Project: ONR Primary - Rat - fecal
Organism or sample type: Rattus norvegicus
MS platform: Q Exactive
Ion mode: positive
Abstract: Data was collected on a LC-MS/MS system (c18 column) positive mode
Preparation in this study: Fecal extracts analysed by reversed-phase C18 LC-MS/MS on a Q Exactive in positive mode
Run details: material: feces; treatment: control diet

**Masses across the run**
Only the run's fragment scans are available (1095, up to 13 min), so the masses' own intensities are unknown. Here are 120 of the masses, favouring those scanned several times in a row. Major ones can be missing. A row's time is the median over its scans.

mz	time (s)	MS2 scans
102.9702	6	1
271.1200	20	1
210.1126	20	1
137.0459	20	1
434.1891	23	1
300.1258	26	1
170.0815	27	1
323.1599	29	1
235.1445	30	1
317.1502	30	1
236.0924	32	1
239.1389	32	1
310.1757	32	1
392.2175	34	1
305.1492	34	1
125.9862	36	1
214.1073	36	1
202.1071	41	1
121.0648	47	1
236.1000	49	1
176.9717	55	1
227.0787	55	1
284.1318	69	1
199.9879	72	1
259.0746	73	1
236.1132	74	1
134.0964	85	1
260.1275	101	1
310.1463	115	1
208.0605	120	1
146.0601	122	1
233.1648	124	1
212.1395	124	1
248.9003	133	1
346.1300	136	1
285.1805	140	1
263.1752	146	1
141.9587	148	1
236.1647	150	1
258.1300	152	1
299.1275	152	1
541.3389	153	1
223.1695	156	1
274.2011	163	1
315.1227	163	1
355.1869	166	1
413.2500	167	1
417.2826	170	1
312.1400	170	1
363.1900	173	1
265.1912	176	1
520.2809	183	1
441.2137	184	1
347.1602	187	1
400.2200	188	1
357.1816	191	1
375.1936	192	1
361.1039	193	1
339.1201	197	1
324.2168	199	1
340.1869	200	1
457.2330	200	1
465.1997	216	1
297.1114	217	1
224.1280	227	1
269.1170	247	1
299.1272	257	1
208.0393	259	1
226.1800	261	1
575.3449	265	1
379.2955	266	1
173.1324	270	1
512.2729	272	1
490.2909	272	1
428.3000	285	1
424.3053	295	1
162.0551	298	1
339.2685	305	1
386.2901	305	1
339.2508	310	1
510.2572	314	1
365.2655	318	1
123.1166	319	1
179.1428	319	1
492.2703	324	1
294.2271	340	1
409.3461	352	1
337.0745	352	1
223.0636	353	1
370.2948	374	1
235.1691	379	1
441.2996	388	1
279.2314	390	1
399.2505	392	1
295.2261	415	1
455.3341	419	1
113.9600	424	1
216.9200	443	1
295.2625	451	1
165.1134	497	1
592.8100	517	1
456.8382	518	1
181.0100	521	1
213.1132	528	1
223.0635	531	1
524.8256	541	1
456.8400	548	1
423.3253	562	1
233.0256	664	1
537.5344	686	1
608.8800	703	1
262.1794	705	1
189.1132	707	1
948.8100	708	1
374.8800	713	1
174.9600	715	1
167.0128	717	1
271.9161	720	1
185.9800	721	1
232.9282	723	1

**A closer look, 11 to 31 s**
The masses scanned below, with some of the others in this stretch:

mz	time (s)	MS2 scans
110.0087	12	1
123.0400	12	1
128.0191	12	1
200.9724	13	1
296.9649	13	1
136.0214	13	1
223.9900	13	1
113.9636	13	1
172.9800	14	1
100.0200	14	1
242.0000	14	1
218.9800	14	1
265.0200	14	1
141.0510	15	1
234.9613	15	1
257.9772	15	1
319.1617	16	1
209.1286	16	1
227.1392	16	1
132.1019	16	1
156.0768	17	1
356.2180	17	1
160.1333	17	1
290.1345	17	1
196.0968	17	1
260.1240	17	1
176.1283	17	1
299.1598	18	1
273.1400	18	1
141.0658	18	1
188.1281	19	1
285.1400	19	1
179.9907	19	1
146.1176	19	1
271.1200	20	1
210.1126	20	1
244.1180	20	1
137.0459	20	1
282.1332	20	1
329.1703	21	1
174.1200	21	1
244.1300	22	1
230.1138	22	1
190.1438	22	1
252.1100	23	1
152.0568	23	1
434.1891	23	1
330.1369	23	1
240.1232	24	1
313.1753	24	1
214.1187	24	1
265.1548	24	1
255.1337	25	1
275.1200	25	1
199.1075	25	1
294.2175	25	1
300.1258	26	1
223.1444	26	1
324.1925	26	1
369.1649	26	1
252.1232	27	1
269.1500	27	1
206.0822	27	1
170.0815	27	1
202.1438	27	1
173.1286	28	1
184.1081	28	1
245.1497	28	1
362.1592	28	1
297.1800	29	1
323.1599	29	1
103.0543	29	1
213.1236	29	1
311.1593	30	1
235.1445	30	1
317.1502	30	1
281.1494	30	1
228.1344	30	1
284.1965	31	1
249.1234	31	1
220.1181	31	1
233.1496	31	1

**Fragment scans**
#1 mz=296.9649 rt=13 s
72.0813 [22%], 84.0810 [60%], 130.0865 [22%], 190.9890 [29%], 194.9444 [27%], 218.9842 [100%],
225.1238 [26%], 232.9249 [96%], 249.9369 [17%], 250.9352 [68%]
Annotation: Likely inorganic or metal-containing ion. (p = 0.80)

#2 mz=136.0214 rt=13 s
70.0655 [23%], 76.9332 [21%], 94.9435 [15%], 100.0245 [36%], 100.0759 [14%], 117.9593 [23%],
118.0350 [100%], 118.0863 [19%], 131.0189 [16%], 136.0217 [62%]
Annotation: Likely inorganic or metal-containing ion. This scan alone may not settle the call. (p = 0.78)

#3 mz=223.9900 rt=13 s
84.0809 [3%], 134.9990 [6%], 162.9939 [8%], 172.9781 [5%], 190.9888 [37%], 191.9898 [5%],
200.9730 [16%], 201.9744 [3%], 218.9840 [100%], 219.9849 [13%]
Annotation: Likely metal adduct ion. (p = 0.58)

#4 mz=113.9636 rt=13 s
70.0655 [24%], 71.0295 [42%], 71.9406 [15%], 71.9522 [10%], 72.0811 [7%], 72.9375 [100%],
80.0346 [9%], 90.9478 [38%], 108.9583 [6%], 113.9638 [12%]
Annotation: Reads as iron adduct ion (FeC2H4NO+). (p = 0.97)

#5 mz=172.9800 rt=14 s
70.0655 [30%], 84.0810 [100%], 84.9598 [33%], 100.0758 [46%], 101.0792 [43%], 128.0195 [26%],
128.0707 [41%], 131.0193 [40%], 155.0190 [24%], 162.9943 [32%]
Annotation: Unassigned.

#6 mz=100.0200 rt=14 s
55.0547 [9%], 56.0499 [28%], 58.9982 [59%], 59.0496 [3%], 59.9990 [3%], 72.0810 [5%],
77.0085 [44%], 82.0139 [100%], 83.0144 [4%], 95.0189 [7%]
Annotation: Not annotated.

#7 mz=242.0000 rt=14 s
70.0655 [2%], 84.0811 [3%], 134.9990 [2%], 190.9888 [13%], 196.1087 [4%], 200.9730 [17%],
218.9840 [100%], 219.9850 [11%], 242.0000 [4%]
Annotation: Likely inorganic or metal-containing ion. (p = 0.80)

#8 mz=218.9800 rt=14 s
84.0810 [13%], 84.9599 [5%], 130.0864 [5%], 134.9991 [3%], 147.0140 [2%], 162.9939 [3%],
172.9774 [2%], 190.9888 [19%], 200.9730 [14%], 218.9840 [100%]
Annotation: Likely inorganic or metal-containing ion. This scan alone may not settle the call. (p = 0.78)

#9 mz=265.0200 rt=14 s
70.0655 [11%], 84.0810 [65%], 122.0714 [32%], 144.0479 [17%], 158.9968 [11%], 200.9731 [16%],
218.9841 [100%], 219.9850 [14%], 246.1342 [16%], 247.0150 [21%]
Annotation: No confident match or formula.

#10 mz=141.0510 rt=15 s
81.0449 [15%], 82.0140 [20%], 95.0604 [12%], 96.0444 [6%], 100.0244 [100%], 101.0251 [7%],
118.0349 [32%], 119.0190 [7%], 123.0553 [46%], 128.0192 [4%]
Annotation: Reads as magnesium adduct ion (MgC4H9N2O2+). This scan alone may not settle the call. (p = 0.75)

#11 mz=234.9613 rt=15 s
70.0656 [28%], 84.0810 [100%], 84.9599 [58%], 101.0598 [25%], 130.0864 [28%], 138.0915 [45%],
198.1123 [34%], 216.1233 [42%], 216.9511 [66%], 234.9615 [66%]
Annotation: Likely inorganic or metal-containing ion. This scan alone may not settle the call. (p = 0.78)

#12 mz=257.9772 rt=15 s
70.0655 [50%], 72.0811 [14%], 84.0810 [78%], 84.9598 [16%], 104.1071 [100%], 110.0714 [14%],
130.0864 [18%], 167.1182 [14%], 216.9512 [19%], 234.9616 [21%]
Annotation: Likely inorganic or metal-containing ion. This scan alone may not settle the call. (p = 0.78)

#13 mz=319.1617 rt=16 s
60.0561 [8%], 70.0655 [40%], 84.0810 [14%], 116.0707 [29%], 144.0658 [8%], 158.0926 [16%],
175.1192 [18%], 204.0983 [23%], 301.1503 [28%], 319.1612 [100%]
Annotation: Ion C12H23N4O6+, likely [M+H]+ of C12H22N4O6; structure open. (p = 0.85). Class: Carboxylic acids and derivatives.
Ranked candidates for C12H22N4O6 [M+H]+: Imidazolone A, NC(CCCN=C1NC(=O)C(CC(O)C(O)CO)N1)C(=O)O: 0.32; NC1=NC(CC(O)C(O)CO)C(=O)N1CCCC(N)C(=O)O: 0.09; N=C1NC(=O)C(CC(O)C(O)CO)N1CCCC(N)C(=O)O: 0.07; CC1(O)NC(=NCCCC(N)C(=O)O)NC(C)(C(=O)O)C1O: 0.04; other: 0.48
Peak assignments: 70.0655 C4H8N+; 84.0810 C5H10N+; 116.0707 C5H10NO2+; 144.0658 C6H10NO3+; 158.0926 C6H12N3O2+; 175.1192 C6H15N4O2+; 204.0983 C7H14N3O4+; 301.1503 C12H21N4O5+; 319.1612 C12H23N4O6+ (precursor)

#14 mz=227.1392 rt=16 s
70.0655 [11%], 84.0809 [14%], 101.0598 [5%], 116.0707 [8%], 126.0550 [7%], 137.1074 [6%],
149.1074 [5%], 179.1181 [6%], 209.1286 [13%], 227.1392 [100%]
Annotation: The ion is C11H19N2O3+. (p = 0.92).
Peak assignments: 70.0655 C4H8N+; 84.0809 C5H10N+; 101.0598 C5H9O2+; 116.0707 C5H10NO2+; 126.0550 C6H8NO2+; 137.1074 C8H13N2+; 149.1074 C9H13N2+; 179.1181 C10H15N2O+; 209.1286 C11H17N2O2+; 227.1392 C11H19N2O3+ (precursor)

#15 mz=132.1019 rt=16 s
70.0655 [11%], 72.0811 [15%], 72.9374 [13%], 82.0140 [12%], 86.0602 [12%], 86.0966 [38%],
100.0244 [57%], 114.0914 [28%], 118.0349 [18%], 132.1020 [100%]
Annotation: Ion C6H14NO2+, likely [M+H]+ of C6H13NO2; structure open. (p = 0.90).
Ranked candidates for C6H13NO2 [M+H]+: 4-(2-Hydroxyethyl)morpholine, OCCN1CCOCC1: 0.10; other: 0.90
Peak assignments: 70.0655 C4H8N+; 72.0811 C4H10N+; 86.0602 C4H8NO+; 86.0966 C5H12N+; 114.0914 C6H12NO+; 132.1020 C6H14NO2+ (precursor)

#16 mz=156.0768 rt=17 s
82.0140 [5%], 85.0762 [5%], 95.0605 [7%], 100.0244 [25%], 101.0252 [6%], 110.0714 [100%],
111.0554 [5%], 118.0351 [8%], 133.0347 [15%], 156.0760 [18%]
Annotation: Ion C6H10N3O2+, likely [M+H]+ of C6H9N3O2; structure open. This scan alone may not settle the call. (p = 0.84).
Ranked candidates for C6H9N3O2 [M+H]+: histidine, NC(Cc1c[nH]cn1)C(=O)O: 0.32; 3-Imidazolyl-alanine, NC(Cc1ncc[nH]1)C(=O)O: 0.03; other: 0.65
Peak assignments: 85.0762 C4H9N2+; 95.0605 C5H7N2+; 110.0714 C5H8N3+; 111.0554 C5H7N2O+; 156.0760 C6H10N3O2+ (precursor)

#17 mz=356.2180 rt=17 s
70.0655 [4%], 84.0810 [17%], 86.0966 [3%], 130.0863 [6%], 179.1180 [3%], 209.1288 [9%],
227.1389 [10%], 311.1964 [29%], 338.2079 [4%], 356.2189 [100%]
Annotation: Ion C17H30N3O5+, likely [M+H]+ of C17H29N3O5; structure open. (p = 0.77). Class: Carboxylic acids and derivatives.
Ranked candidates for C17H29N3O5 [M+H]+: NC(CCCCN=C1CNCC(CC=CCC(=O)O)C1CO)C(=O)O (in silico): 0.15; other: 0.85
Peak assignments: 70.0655 C4H8N+; 84.0810 C5H10N+; 86.0966 C5H12N+; 130.0863 C6H12NO2+; 179.1180 C10H15N2O+; 209.1288 C11H17N2O2+; 227.1389 C11H19N2O3+; 311.1964 C16H27N2O4+; 338.2079 C17H28N3O4+; 356.2189 C17H30N3O5+ (precursor)

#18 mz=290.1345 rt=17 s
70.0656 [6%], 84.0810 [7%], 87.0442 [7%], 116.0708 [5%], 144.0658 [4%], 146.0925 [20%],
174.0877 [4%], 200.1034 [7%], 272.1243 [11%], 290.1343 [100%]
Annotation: The ion is C11H20N3O6+. (p = 0.93).
Peak assignments: 70.0656 C4H8N+; 84.0810 C5H10N+; 87.0442 C4H7O2+; 116.0708 C5H10NO2+; 144.0658 C6H10NO3+; 146.0925 C5H12N3O2+; 174.0877 C6H12N3O3+; 200.1034 C8H14N3O3+; 272.1243 C11H18N3O5+; 290.1343 C11H20N3O6+ (precursor)

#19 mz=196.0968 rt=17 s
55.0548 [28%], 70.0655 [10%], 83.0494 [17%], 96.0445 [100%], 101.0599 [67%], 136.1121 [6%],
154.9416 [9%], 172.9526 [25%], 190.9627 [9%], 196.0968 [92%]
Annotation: The ion is C10H14NO3+. (p = 0.99).
Ranked candidates for C10H13NO3 [M+H]+: 5-(4-oxo-1-pyridinyl)pentanoic acid, O=C(O)CCCCn1ccc(=O)cc1: 0.14; O=C([O-])CCCC[n+]1cccc(O)c1 (in silico): 0.03; other: 0.83
Peak assignments: 55.0548 C4H7+; 70.0655 C4H8N+; 83.0494 C5H7O+; 96.0445 C5H6NO+; 101.0599 C5H9O2+; 196.0968 C10H14NO3+ (precursor)

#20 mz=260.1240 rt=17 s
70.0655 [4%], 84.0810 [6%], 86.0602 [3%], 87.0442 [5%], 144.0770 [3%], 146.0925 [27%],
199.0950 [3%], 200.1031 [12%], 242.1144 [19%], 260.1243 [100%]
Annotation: The ion is C10H18N3O5+. (p = 0.98).
Peak assignments: 70.0655 C4H8N+; 84.0810 C5H10N+; 86.0602 C4H8NO+; 87.0442 C4H7O2+; 144.0770 C5H10N3O2+; 146.0925 C5H12N3O2+; 199.0950 C8H13N3O3+•; 200.1031 C8H14N3O3+; 242.1144 C10H16N3O4+; 260.1243 C10H18N3O5+ (precursor)

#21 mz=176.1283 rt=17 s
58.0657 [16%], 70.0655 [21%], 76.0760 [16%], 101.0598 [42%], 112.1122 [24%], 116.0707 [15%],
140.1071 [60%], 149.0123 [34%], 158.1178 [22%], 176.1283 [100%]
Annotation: [M+H]+ of C8H17NO3; best candidate, uncertain: 5-(2-hydroxypropylamino)pentanoic acid, CC(O)CNCCCCC(=O)O. (p = 0.61).
Ranked candidates for C8H17NO3 [M+H]+: 5-(2-hydroxypropylamino)pentanoic acid, CC(O)CNCCCCC(=O)O: 0.61; 5-(3-hydroxypropylamino)pentanoic acid, O=C(O)CCCCNCCCO: 0.09; other: 0.30
Peak assignments: 58.0657 C3H8N+; 70.0655 C4H8N+; 76.0760 C3H10NO+; 101.0598 C5H9O2+; 112.1122 C7H14N+; 116.0707 C5H10NO2+; 140.1071 C8H14NO+; 158.1178 C8H16NO2+; 176.1283 C8H18NO3+ (precursor)

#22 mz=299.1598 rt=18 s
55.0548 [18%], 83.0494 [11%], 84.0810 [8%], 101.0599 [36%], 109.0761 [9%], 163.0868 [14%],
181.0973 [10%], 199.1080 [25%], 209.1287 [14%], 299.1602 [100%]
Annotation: C14H23N2O5+ fits the precursor's mass; [M+H]+ of C14H22N2O5. Structure not assigned.
Peak assignments: 55.0548 C4H7+; 83.0494 C5H7O+; 84.0810 C5H10N+; 101.0599 C5H9O2+; 109.0761 C6H9N2+; 163.0868 C9H11N2O+; 181.0973 C9H13N2O2+; 199.1080 C9H15N2O3+; 209.1287 C11H17N2O2+; 299.1602 C14H23N2O5+ (precursor)

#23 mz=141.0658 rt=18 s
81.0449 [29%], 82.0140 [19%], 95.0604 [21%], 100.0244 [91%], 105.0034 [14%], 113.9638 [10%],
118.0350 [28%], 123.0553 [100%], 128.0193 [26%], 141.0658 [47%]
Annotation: Ion C6H9N2O2+, likely [M+H]+ of C6H8N2O2; structure open.

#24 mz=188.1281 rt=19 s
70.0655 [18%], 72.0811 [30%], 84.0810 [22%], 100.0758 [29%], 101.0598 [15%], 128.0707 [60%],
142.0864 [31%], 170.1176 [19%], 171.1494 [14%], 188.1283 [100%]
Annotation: Ion C9H18NO3+, likely [M+H]+ of C9H17NO3; structure open. (p = 0.81).
Peak assignments: 70.0655 C4H8N+; 72.0811 C4H10N+; 84.0810 C5H10N+; 100.0758 C5H10NO+; 101.0598 C5H9O2+; 128.0707 C6H10NO2+; 142.0864 C7H12NO2+; 170.1176 C9H16NO2+; 188.1283 C9H18NO3+ (precursor)

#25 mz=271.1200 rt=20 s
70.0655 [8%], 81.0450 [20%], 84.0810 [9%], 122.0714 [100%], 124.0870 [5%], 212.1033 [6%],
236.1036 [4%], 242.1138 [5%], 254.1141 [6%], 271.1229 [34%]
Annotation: Fragments with one fitting formula: 122.0714 C6H8N3+, 84.0810 C5H10N+, 81.0450 C4H5N2+, 70.0655 C4H8N+.

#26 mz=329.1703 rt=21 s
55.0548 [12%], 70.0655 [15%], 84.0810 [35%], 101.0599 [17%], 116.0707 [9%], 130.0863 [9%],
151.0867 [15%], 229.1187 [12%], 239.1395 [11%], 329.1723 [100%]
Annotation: Formula only (level 4): C15H24N2O6, [M+H]+.
Peak assignments: 55.0548 C4H7+; 70.0655 C4H8N+; 84.0810 C5H10N+; 101.0599 C5H9O2+; 116.0707 C5H10NO2+; 130.0863 C6H12NO2+; 151.0867 C8H11N2O+; 229.1187 C10H17N2O4+; 239.1395 C12H19N2O3+; 329.1723 C15H25N2O6+ (precursor)

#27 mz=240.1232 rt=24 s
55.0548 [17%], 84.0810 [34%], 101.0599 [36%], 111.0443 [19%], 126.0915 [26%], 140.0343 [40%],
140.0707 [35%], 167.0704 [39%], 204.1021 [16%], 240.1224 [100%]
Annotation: The ion is C12H18NO4+. (p = 0.98).
Ranked candidates for C12H17NO4 [M+H]+: O=C(O)C1(NCc2ccc(CO)o2)CCCC1: 0.14; other: 0.86
Peak assignments: 55.0548 C4H7+; 84.0810 C5H10N+; 101.0599 C5H9O2+; 111.0443 C6H7O2+; 126.0915 C7H12NO+; 140.0343 C6H6NO3+; 140.0707 C7H10NO2+; 167.0704 C9H11O3+; 204.1021 C12H14NO2+; 240.1224 C12H18NO4+ (precursor)

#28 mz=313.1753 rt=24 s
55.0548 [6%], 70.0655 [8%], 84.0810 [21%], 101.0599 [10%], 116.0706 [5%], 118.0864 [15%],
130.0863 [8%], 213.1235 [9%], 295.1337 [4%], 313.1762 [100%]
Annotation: Best ion formula, uncertain: C15H25N2O5+. (p = 0.50).
Peak assignments: 55.0548 C4H7+; 70.0655 C4H8N+; 84.0810 C5H10N+; 101.0599 C5H9O2+; 116.0706 C5H10NO2+; 118.0864 C5H12NO2+; 130.0863 C6H12NO2+; 213.1235 C10H17N2O3+; 313.1762 C15H25N2O5+ (precursor)

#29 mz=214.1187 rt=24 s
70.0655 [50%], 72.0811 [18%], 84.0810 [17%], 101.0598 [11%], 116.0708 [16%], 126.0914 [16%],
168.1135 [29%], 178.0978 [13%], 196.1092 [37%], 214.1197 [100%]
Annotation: Ion C9H16N3O3+, likely [M+H]+ of C9H15N3O3; structure open. (p = 0.88).
Ranked candidates for C9H15N3O3 [M+H]+: CC(C)C(NC(=O)C=CC(=N)N)C(=O)O (in silico): 0.08; CC(CO)NC(Cc1cnc[nH]1)C(=O)O: 0.03; other: 0.89
Peak assignments: 70.0655 C4H8N+; 72.0811 C4H10N+; 84.0810 C5H10N+; 101.0598 C5H9O2+; 116.0708 C5H10NO2+; 126.0914 C7H12NO+; 168.1135 C8H14N3O+; 178.0978 C9H12N3O+; 196.1092 C9H14N3O2+; 214.1197 C9H16N3O3+ (precursor)

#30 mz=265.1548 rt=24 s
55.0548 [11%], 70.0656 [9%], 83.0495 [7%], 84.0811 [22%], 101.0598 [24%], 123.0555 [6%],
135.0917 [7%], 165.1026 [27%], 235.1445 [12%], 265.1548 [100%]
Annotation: The ion is C14H21N2O3+. Another ion of the same compound would help confirm this. (p = 0.96).
Peak assignments: 55.0548 C4H7+; 70.0656 C4H8N+; 83.0495 C5H7O+; 84.0811 C5H10N+; 101.0598 C5H9O2+; 123.0555 C6H7N2O+; 135.0917 C8H11N2+; 165.1026 C9H13N2O+; 235.1445 C13H19N2O2+; 265.1548 C14H21N2O3+ (precursor)

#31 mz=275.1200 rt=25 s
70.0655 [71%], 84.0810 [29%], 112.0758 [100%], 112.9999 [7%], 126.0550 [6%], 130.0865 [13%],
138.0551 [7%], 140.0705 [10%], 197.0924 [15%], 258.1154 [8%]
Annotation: Fragments with one fitting formula: 130.0865 C6H12NO2+, 84.0810 C5H10N+, 70.0655 C4H8N+. Possible markers: 84.0810 (lysine or pipecolate immonium), 70.0655 (proline immonium).

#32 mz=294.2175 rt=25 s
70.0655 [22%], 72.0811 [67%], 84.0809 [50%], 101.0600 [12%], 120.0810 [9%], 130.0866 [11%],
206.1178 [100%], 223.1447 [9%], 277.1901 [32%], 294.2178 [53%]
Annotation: The ion is C16H28N3O2+. (p = 0.99).
Peak assignments: 70.0655 C4H8N+; 72.0811 C4H10N+; 84.0809 C5H10N+; 101.0600 C5H9O2+; 120.0810 C8H10N+; 130.0866 C6H12NO2+; 206.1178 C12H16NO2+; 223.1447 C12H19N2O2+; 277.1901 C16H25N2O2+; 294.2178 C16H28N3O2+ (precursor)

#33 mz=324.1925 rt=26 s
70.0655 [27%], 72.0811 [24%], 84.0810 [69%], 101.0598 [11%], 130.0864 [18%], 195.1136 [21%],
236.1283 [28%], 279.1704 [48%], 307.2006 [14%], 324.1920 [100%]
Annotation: Losses from the precursor: CH3NO to 279.1704. Tentative formulas, best first: C16H26N3O4+ 0.81. If right, neutral C16H25N3O4, [M+H]+. Assuming C16H26N3O4+: assigned product ions: 279.1704 C15H23N2O3+, 236.1283 C13H18NO3+, 195.1136 C10H15N2O2+, 130.0864 C6H12NO2+, 101.0598 C5H9O2+, 84.0810 C5H10N+, 72.0811 C4H10N+, 70.0655 C4H8N+.

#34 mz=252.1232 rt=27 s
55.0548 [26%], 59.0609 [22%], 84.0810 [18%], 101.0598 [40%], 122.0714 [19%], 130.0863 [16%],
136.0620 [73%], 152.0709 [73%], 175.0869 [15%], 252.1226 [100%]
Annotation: The ion is C13H18NO4+. (p = 0.99).
Peak assignments: 55.0548 C4H7+; 84.0810 C5H10N+; 101.0598 C5H9O2+; 130.0863 C6H12NO2+; 152.0709 C8H10NO2+; 252.1226 C13H18NO4+ (precursor)

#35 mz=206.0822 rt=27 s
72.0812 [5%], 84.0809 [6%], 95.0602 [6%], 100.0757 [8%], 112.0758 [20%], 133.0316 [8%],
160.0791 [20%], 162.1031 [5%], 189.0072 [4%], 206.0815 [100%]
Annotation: Best ion formula, uncertain: C11H12NO3+. The call may need more than this one scan.

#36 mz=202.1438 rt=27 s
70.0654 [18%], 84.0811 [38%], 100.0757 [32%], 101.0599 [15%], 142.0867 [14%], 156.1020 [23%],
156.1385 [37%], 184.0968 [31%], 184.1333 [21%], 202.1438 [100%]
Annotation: Ion C10H20NO3+, likely [M+H]+ of C10H19NO3; structure open. (p = 0.78).
Ranked candidates for C10H19NO3 [M+H]+: CC(=O)CC(C)NC(C(=O)O)C(C)C: 0.10; other: 0.90
Peak assignments: 70.0654 C4H8N+; 84.0811 C5H10N+; 100.0757 C5H10NO+; 101.0599 C5H9O2+; 142.0867 C7H12NO2+; 156.1020 C8H14NO2+; 156.1385 C9H18NO+; 184.1333 C10H18NO2+; 202.1438 C10H20NO3+ (precursor)

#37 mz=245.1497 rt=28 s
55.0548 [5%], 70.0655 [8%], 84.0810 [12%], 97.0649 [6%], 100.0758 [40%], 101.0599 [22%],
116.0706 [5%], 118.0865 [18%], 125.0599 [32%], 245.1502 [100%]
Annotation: The ion is C11H21N2O4+. (p = 0.99).
Peak assignments: 55.0548 C4H7+; 70.0655 C4H8N+; 84.0810 C5H10N+; 97.0649 C6H9O+; 100.0758 C5H10NO+; 101.0599 C5H9O2+; 116.0706 C5H10NO2+; 118.0865 C5H12NO2+; 125.0599 C7H9O2+; 245.1502 C11H21N2O4+ (precursor)

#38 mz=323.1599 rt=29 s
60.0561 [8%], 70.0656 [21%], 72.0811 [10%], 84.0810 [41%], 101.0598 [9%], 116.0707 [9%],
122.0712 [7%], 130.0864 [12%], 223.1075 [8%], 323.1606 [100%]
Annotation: The ion is C16H23N2O5+. (p = 0.91).
Peak assignments: 70.0656 C4H8N+; 72.0811 C4H10N+; 84.0810 C5H10N+; 101.0598 C5H9O2+; 116.0707 C5H10NO2+; 130.0864 C6H12NO2+; 223.1075 C11H15N2O3+; 323.1606 C16H23N2O5+ (precursor)

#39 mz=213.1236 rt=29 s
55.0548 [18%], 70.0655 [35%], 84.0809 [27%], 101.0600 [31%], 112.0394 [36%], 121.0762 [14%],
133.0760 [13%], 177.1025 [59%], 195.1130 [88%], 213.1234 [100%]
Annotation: The ion is C10H17N2O3+. (p = 0.97).
Peak assignments: 55.0548 C4H7+; 70.0655 C4H8N+; 84.0809 C5H10N+; 101.0600 C5H9O2+; 112.0394 C5H6NO2+; 121.0762 C7H9N2+; 133.0760 C8H9N2+; 177.1025 C10H13N2O+; 195.1130 C10H15N2O2+; 213.1234 C10H17N2O3+ (precursor)

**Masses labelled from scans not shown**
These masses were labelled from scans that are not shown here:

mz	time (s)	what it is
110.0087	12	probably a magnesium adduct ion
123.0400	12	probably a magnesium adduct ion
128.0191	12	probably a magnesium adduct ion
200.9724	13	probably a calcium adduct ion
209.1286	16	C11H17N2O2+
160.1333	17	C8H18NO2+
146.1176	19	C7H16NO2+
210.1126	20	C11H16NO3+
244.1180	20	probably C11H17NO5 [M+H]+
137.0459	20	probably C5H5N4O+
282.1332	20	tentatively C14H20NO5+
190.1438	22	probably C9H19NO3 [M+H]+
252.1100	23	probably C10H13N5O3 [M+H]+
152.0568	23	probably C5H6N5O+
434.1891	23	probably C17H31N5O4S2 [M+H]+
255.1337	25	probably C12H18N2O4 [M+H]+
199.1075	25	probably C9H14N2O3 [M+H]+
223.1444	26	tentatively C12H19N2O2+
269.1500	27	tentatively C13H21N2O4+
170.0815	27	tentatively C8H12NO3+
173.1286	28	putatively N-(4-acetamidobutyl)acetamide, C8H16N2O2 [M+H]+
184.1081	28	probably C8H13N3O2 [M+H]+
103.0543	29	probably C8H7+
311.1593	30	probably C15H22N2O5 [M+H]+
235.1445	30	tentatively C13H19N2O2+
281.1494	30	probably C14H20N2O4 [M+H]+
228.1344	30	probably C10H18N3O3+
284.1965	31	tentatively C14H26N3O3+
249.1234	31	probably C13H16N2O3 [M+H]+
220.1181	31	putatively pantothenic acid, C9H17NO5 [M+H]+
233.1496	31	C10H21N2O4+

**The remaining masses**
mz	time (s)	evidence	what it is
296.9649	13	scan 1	probably an inorganic or metal-containing ion
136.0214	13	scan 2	probably an inorganic or metal-containing ion
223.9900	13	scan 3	probably a metal adduct ion
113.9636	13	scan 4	probably an iron adduct ion
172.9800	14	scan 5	no label
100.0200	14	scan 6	no label
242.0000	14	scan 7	probably an inorganic or metal-containing ion
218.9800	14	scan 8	probably an inorganic or metal-containing ion
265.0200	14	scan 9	no label
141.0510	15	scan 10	probably a magnesium adduct ion
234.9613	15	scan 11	probably an inorganic or metal-containing ion
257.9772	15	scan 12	probably an inorganic or metal-containing ion
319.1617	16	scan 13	probably C12H22N4O6 [M+H]+
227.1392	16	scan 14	C11H19N2O3+
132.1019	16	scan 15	probably C6H13NO2 [M+H]+
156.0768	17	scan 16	probably C6H9N3O2 [M+H]+
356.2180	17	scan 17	probably C17H29N3O5 [M+H]+
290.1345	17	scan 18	C11H20N3O6+
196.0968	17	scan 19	C10H14NO3+
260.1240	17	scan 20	C10H18N3O5+
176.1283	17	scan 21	tentatively 5-(2-hydroxypropylamino)pentanoic acid, C8H17NO3 [M+H]+
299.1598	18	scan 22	probably C14H22N2O5 [M+H]+
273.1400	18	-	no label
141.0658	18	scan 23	probably C6H8N2O2 [M+H]+
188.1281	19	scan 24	probably C9H17NO3 [M+H]+
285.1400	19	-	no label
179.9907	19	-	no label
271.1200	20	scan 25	no label
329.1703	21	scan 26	probably C15H24N2O6 [M+H]+
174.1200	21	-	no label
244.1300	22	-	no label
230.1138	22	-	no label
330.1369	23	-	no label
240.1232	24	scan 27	C12H18NO4+
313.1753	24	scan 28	tentatively C15H25N2O5+
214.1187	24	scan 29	probably C9H15N3O3 [M+H]+
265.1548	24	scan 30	probably C14H21N2O3+
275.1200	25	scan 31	no label
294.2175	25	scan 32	C16H28N3O2+
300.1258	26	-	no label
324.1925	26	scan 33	no label
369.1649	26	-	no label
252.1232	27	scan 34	C13H18NO4+
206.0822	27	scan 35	tentatively C11H12NO3+
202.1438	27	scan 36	probably C10H19NO3 [M+H]+
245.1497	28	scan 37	C11H21N2O4+
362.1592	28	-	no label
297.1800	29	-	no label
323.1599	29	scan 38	C16H23N2O5+
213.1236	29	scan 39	C10H17N2O3+
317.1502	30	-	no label